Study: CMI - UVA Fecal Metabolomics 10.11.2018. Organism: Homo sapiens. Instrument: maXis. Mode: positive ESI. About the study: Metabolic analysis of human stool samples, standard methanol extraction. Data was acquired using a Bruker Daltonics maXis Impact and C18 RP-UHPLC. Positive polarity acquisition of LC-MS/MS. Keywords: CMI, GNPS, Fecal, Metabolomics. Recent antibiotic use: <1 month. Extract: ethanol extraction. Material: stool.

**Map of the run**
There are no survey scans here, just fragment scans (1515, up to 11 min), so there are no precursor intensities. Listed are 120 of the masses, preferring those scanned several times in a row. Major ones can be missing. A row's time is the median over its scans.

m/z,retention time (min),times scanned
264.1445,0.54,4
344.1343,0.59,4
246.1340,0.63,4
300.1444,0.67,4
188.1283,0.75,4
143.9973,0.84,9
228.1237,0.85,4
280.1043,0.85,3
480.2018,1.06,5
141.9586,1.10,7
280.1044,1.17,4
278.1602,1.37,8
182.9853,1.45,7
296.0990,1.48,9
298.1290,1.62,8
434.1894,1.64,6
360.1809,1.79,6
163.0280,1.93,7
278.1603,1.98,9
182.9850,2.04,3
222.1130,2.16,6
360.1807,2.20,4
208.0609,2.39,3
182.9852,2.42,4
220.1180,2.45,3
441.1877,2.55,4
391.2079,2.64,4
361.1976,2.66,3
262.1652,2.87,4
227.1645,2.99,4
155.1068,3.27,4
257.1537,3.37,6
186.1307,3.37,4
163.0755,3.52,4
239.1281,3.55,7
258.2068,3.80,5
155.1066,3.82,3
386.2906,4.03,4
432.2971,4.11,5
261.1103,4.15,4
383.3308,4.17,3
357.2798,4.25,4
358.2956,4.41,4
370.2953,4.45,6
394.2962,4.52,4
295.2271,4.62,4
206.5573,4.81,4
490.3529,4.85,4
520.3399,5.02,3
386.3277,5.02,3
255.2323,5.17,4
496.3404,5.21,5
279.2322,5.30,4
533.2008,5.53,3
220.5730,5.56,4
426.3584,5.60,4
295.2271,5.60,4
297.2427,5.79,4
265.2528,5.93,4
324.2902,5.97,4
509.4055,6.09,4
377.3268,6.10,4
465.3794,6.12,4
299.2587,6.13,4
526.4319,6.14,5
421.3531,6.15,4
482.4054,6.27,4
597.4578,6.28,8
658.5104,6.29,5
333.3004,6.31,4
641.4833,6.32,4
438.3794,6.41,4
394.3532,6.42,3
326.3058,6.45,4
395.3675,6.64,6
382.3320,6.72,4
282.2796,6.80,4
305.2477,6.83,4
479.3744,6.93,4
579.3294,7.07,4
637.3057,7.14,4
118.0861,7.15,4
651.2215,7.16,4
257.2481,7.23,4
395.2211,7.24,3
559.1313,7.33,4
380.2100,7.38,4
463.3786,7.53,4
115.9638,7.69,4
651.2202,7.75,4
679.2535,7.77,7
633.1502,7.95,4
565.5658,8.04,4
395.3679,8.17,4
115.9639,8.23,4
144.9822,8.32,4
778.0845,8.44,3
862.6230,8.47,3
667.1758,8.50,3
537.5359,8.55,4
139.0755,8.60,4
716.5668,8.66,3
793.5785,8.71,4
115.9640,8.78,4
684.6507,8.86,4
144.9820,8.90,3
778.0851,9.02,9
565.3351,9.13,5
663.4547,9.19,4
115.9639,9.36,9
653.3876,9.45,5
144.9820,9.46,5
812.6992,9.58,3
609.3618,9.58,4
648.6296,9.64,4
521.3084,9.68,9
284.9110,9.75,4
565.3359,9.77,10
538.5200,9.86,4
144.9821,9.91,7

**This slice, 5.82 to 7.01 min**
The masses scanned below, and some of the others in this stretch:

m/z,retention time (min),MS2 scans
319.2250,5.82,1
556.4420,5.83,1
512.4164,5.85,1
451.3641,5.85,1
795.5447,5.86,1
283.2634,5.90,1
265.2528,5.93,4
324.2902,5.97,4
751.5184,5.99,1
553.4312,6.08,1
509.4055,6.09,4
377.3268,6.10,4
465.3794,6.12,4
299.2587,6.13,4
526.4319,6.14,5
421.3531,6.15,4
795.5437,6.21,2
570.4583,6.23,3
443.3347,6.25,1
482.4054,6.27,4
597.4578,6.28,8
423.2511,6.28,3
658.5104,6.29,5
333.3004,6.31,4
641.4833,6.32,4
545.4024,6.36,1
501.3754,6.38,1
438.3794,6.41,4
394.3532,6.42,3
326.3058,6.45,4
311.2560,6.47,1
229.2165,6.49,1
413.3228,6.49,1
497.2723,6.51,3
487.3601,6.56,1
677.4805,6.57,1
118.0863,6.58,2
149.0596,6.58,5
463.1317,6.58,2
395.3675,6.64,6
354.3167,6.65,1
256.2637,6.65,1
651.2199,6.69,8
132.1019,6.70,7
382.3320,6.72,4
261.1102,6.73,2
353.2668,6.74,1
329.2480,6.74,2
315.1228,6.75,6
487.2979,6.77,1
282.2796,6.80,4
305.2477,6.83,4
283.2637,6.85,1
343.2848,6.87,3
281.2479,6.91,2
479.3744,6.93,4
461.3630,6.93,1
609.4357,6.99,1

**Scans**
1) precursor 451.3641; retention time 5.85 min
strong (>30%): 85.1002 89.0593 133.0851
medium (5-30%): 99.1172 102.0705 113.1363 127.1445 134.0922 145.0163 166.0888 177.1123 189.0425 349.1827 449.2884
Best ion formula, uncertain: C24H51O7+. This ion alone may not settle the call.
Annotated peaks:
  99.1172: C7H15+
  85.1002: C6H13+

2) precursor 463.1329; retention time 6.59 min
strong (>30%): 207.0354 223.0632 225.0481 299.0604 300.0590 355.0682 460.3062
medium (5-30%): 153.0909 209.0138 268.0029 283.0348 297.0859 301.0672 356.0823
Fragments with one fitting formula: 153.0909 C9H13O2+.

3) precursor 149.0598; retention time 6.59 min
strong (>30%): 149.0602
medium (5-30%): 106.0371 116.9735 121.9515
Best ion formula, uncertain: C9H9O2+.

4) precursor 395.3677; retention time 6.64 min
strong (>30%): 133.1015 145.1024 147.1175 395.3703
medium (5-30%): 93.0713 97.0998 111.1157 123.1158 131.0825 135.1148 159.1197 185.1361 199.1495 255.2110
Fragments with one fitting formula: 133.1015 C10H13+.

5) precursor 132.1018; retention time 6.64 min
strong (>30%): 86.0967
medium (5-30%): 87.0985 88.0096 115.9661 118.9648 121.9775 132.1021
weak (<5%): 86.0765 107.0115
Tentatively Leucine, CC(C)CC(N)C(=O)O or a related isomer (C6H13NO2, [M+H]+). Likely class: Carboxylic acids and derivatives.
Annotated peaks:
  132.1021: C6H14NO2+ precursor
  86.0967: C5H12N+ (CH2O2 lost)

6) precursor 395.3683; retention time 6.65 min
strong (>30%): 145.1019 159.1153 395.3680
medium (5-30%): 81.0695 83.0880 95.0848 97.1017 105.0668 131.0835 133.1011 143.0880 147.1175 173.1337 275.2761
Ion formula C29H47+; adduct and structure open. This scan alone may not settle the call.

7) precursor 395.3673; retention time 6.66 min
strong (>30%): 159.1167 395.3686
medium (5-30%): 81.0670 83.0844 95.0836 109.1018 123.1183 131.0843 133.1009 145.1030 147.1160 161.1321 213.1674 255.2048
Best ion formula, uncertain: C29H47+.

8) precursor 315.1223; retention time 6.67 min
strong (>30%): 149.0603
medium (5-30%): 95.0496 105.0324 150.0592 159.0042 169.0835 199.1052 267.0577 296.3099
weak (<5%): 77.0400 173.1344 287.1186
[M+H]+ of C18H18O5; best candidate, uncertain: Diethylene glycol dibenzoate, O=C(OCCOCCOC(=O)c1ccccc1)c1ccccc1. This scan alone may not settle the call.
Annotated peaks:
  149.0603: C9H9O2+
  95.0496: C6H7O+
Candidates for C18H18O5 [M+H]+, with the chance of each:
  Diethylene glycol dibenzoate, O=C(OCCOCCOC(=O)c1ccccc1)c1ccccc1 (0.53)
  other (0.47)

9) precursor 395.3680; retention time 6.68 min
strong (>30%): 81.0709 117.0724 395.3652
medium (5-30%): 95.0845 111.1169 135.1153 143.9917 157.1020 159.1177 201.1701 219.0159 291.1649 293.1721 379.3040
Best ion formula, uncertain: C29H47+. This scan alone may not settle the call.

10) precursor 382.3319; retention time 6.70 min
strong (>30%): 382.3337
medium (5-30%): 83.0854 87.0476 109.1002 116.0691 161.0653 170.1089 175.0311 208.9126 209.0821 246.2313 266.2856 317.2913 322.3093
Ion C23H44NO3+, likely [M+H]+ of C23H43NO3; structure open.

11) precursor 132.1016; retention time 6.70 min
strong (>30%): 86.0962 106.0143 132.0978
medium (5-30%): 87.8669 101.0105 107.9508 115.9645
Tentatively Leucine, CC(C)CC(N)C(=O)O or a related isomer (C6H13NO2, [M+H]+). Likely class: Carboxylic acids and derivatives.
Annotated peaks:
  86.0962: C5H12N+ (CH2O2 lost)

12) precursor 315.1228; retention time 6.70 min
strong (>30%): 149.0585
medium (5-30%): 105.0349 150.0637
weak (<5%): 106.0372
Ion formula C18H19O5+; adduct and structure open. This scan alone may not settle the call.

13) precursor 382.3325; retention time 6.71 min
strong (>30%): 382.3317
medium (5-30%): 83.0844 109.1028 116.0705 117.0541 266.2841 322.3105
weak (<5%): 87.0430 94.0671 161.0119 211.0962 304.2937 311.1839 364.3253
Best ion formula, uncertain: C23H44NO3+.

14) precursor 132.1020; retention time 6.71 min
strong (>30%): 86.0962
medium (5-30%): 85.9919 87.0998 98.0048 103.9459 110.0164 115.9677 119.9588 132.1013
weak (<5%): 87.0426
Tentatively Leucine, CC(C)CC(N)C(=O)O or a related isomer (C6H13NO2, [M+H]+). Likely class: Carboxylic acids and derivatives.
Annotated peaks:
  132.1013: C6H14NO2+ precursor
  86.0962: C5H12N+ (CH2O2 lost)

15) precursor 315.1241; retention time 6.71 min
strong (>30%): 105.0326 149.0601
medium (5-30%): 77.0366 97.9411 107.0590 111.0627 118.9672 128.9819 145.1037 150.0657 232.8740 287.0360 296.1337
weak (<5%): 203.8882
[M+H]+ of C18H18O5, probably Diethylene glycol dibenzoate, O=C(OCCOCCOC(=O)c1ccccc1)c1ccccc1. This scan alone may not settle the call.
Annotated peaks:
  149.0601: C9H9O2+ (piece *CCOC(=O)c1ccccc1)
  128.9819: C4HO5+
  105.0326: C7H5O+ benzoyl
Candidates for C18H18O5 [M+H]+, with the chance of each:
  Diethylene glycol dibenzoate, O=C(OCCOCCOC(=O)c1ccccc1)c1ccccc1 (0.76)
  other (0.24)

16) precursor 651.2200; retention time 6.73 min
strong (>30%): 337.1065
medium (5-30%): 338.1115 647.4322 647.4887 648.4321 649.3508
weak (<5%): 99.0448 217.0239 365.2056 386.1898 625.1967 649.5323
Best ion formula, uncertain: C36H36NaO10+.
Annotated peaks:
  337.1065: C20H17O5+
  99.0448: C5H7O2+

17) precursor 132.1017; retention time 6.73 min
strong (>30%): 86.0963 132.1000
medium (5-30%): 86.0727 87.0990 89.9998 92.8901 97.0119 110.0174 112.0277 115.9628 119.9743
Ion formula C6H14NO2+; adduct and structure open. This scan alone may not settle the call.

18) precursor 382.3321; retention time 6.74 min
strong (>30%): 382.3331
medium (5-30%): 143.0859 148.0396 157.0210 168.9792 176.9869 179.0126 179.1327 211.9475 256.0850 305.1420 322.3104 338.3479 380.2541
Best ion formula, uncertain: C23H44NO3+.

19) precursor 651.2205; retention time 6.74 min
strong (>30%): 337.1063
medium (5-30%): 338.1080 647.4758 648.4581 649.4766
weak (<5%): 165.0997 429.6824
Best ion formula, uncertain: C36H36NaO10+.
Annotated peaks:
  337.1063: C20H17O5+

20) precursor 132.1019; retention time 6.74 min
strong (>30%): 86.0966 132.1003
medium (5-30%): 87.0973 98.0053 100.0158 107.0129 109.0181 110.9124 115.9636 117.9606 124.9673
Mass differences fit CH2O2 to 86.0966. Fragments with one fitting formula: 86.0966 C5H12N+. Possible markers: 86.0966 (leucine or isoleucine immonium). Ranked ion formulas (unconfirmed): C6H14NO2+, score 0.13.

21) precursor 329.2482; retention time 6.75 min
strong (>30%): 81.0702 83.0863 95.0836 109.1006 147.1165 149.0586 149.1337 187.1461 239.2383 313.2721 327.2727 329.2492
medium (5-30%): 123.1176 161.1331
Best ion formula, uncertain: C22H33O2+.

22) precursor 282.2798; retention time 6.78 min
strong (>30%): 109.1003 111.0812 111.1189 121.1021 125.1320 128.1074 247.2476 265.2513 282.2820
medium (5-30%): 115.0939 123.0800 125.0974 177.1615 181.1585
Fragments with one fitting formula: 128.1074 C7H14NO+, 125.1320 C9H17+.

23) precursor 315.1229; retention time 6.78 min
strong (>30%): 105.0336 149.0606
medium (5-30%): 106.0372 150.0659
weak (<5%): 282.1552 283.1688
Tentatively Diethylene glycol dibenzoate, O=C(OCCOCCOC(=O)c1ccccc1)c1ccccc1 or a related isomer (C18H18O5, [M+H]+). This scan alone may not settle the call.
Annotated peaks:
  149.0606: C9H9O2+
  105.0336: C7H5O+
Candidates for C18H18O5 [M+H]+, with the chance of each:
  Diethylene glycol dibenzoate, O=C(OCCOCCOC(=O)c1ccccc1)c1ccccc1 (0.39)
  other (0.61)

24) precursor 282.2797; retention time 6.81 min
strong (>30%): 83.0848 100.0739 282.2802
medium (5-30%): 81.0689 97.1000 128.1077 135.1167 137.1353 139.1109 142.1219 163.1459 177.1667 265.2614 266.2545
Ion formula C18H36NO+; adduct and structure open.

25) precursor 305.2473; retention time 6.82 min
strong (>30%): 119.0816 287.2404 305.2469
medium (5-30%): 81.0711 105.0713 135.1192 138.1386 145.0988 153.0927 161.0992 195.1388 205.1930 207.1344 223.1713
Ion formula C20H33O2+; adduct and structure open. This scan alone may not settle the call. Much of the strong signal is not assigned to this ion.

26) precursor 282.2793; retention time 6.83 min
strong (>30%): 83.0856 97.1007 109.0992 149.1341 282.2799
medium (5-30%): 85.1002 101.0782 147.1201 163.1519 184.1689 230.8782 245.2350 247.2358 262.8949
A weak lead: FA 18:1 amide, C18H35NO, [M+H]+. Much of the strong signal is not assigned to this ion.

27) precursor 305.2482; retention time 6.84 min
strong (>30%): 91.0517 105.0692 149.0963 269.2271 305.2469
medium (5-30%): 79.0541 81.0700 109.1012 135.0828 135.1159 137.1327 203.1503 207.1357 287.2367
Ion formula C20H33O2+; adduct and structure open.

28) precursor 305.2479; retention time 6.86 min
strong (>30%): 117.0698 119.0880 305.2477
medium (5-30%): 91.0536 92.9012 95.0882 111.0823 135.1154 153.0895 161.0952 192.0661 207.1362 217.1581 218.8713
Ion formula C20H33O2+; adduct and structure open. Much of the strong signal is not assigned to this ion.

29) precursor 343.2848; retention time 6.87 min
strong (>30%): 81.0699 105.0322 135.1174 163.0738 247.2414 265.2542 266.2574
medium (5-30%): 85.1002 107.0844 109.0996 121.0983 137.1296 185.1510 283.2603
Ion formula C20H39O4+; adduct and structure open.

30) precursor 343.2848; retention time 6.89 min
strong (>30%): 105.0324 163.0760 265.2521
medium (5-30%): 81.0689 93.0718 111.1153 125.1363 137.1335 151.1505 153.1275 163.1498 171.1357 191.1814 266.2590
Ion C20H39O4+, likely [M+H]+ of C20H38O4; structure open.

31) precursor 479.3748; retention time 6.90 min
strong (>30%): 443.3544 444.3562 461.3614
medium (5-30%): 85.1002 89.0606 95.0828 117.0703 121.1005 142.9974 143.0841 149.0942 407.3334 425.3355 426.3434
Ion formula C29H51O5+; adduct and structure open. This scan alone may not settle the call.

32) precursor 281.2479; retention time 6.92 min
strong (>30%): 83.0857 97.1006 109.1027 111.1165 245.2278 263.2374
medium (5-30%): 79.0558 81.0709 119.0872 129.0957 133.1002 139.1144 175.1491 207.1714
Ion formula C18H33O2+; adduct and structure open.

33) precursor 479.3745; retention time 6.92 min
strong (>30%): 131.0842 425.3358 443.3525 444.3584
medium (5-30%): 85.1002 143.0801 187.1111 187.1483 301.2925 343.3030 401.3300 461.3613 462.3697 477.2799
Best ion formula, uncertain: C29H51O5+.

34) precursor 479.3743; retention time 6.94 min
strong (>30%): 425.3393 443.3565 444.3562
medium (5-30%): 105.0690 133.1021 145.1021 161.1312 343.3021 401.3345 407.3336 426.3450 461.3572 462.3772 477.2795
Ion formula C29H51O5+; adduct and structure open. This scan alone may not settle the call.

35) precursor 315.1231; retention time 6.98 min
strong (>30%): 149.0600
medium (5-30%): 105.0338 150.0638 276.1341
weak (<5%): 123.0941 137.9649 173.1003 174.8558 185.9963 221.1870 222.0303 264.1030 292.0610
Tentatively Diethylene glycol dibenzoate, O=C(OCCOCCOC(=O)c1ccccc1)c1ccccc1 or a related isomer (C18H18O5, [M+H]+). This scan alone may not settle the call.
Annotated peaks:
  149.0600: C9H9O2+
  105.0338: C7H5O+
Candidates for C18H18O5 [M+H]+, with the chance of each:
  Diethylene glycol dibenzoate, O=C(OCCOCCOC(=O)c1ccccc1)c1ccccc1 (0.46)
  other (0.54)

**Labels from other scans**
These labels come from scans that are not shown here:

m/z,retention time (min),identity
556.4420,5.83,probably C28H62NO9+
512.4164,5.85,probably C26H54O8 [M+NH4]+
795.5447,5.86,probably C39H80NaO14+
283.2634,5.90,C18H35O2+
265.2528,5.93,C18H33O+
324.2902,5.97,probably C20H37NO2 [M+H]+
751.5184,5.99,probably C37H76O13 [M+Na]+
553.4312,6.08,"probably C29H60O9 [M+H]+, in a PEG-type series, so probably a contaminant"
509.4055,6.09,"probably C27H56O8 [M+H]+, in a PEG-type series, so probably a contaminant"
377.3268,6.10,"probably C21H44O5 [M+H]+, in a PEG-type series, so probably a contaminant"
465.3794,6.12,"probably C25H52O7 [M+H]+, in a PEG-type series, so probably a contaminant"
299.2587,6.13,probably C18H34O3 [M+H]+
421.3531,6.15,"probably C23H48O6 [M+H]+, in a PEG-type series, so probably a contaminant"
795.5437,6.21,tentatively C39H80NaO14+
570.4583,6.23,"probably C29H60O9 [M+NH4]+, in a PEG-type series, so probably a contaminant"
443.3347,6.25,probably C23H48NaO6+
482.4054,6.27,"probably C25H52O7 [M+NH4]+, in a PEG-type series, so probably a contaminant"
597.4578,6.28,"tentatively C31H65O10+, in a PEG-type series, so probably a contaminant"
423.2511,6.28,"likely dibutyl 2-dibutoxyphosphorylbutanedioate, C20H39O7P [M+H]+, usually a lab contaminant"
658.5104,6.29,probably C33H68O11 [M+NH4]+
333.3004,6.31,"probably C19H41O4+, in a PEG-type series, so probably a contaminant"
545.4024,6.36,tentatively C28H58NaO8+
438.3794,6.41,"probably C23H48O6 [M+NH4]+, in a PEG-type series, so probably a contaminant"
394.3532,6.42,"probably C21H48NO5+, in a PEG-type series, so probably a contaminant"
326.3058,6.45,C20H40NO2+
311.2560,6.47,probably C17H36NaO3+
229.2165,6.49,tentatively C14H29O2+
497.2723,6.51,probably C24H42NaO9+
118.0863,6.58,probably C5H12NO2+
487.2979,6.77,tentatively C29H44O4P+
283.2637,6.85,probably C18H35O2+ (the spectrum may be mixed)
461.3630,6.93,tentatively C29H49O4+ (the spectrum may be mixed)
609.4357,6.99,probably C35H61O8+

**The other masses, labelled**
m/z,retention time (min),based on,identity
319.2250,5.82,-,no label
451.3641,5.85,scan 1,tentatively C24H51O7+
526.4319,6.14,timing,"probably [M+NH4]+ of the molecule that gives 509.4055 (C27H56O8), in a PEG-type series, so probably a contaminant"
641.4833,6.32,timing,probably [M+H]+ of the molecule that gives 658.5104 (C33H68O11)
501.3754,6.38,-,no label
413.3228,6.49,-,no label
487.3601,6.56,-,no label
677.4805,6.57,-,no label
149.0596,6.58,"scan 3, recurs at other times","tentatively C9H9O2+ (perhaps background, or a peak's tail)"
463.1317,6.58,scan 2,no label
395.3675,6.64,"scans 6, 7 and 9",probably C29H47+
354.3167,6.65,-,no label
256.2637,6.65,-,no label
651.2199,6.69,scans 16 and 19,tentatively C36H36NaO10+
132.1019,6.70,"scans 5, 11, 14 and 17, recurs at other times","tentatively Leucine or an isomer, C6H13NO2 [M+H]+ (perhaps background, or a peak's tail)"
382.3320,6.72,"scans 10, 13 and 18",probably C23H43NO3 [M+H]+
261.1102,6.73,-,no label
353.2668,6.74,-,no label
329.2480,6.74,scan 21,tentatively C22H33O2+
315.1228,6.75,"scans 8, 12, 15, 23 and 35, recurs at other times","likely Diethylene glycol dibenzoate, C18H18O5 [M+H]+, usually a lab contaminant (perhaps background, or a peak's tail)"
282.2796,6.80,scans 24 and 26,"tentatively FA 18:1 amide, C18H35NO [M+H]+ (the spectrum may be mixed), usually a lab contaminant"
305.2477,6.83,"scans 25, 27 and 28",probably C20H33O2+ (the spectrum may be mixed)
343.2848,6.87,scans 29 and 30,probably C20H38O4 [M+H]+
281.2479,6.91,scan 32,probably C18H33O2+
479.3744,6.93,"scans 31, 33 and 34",probably C29H51O5+

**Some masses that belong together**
- At 6.09 min, 2 masses probably come from one molecule, C27H56O8, in a PEG-type series, so probably a contaminant: 509.4055 [M+H]+ and 526.4319 [M+NH4]+.
- At 6.29 min, 2 masses probably come from one molecule, C33H68O11: 658.5104 [M+NH4]+ and 641.4833 [M+H]+.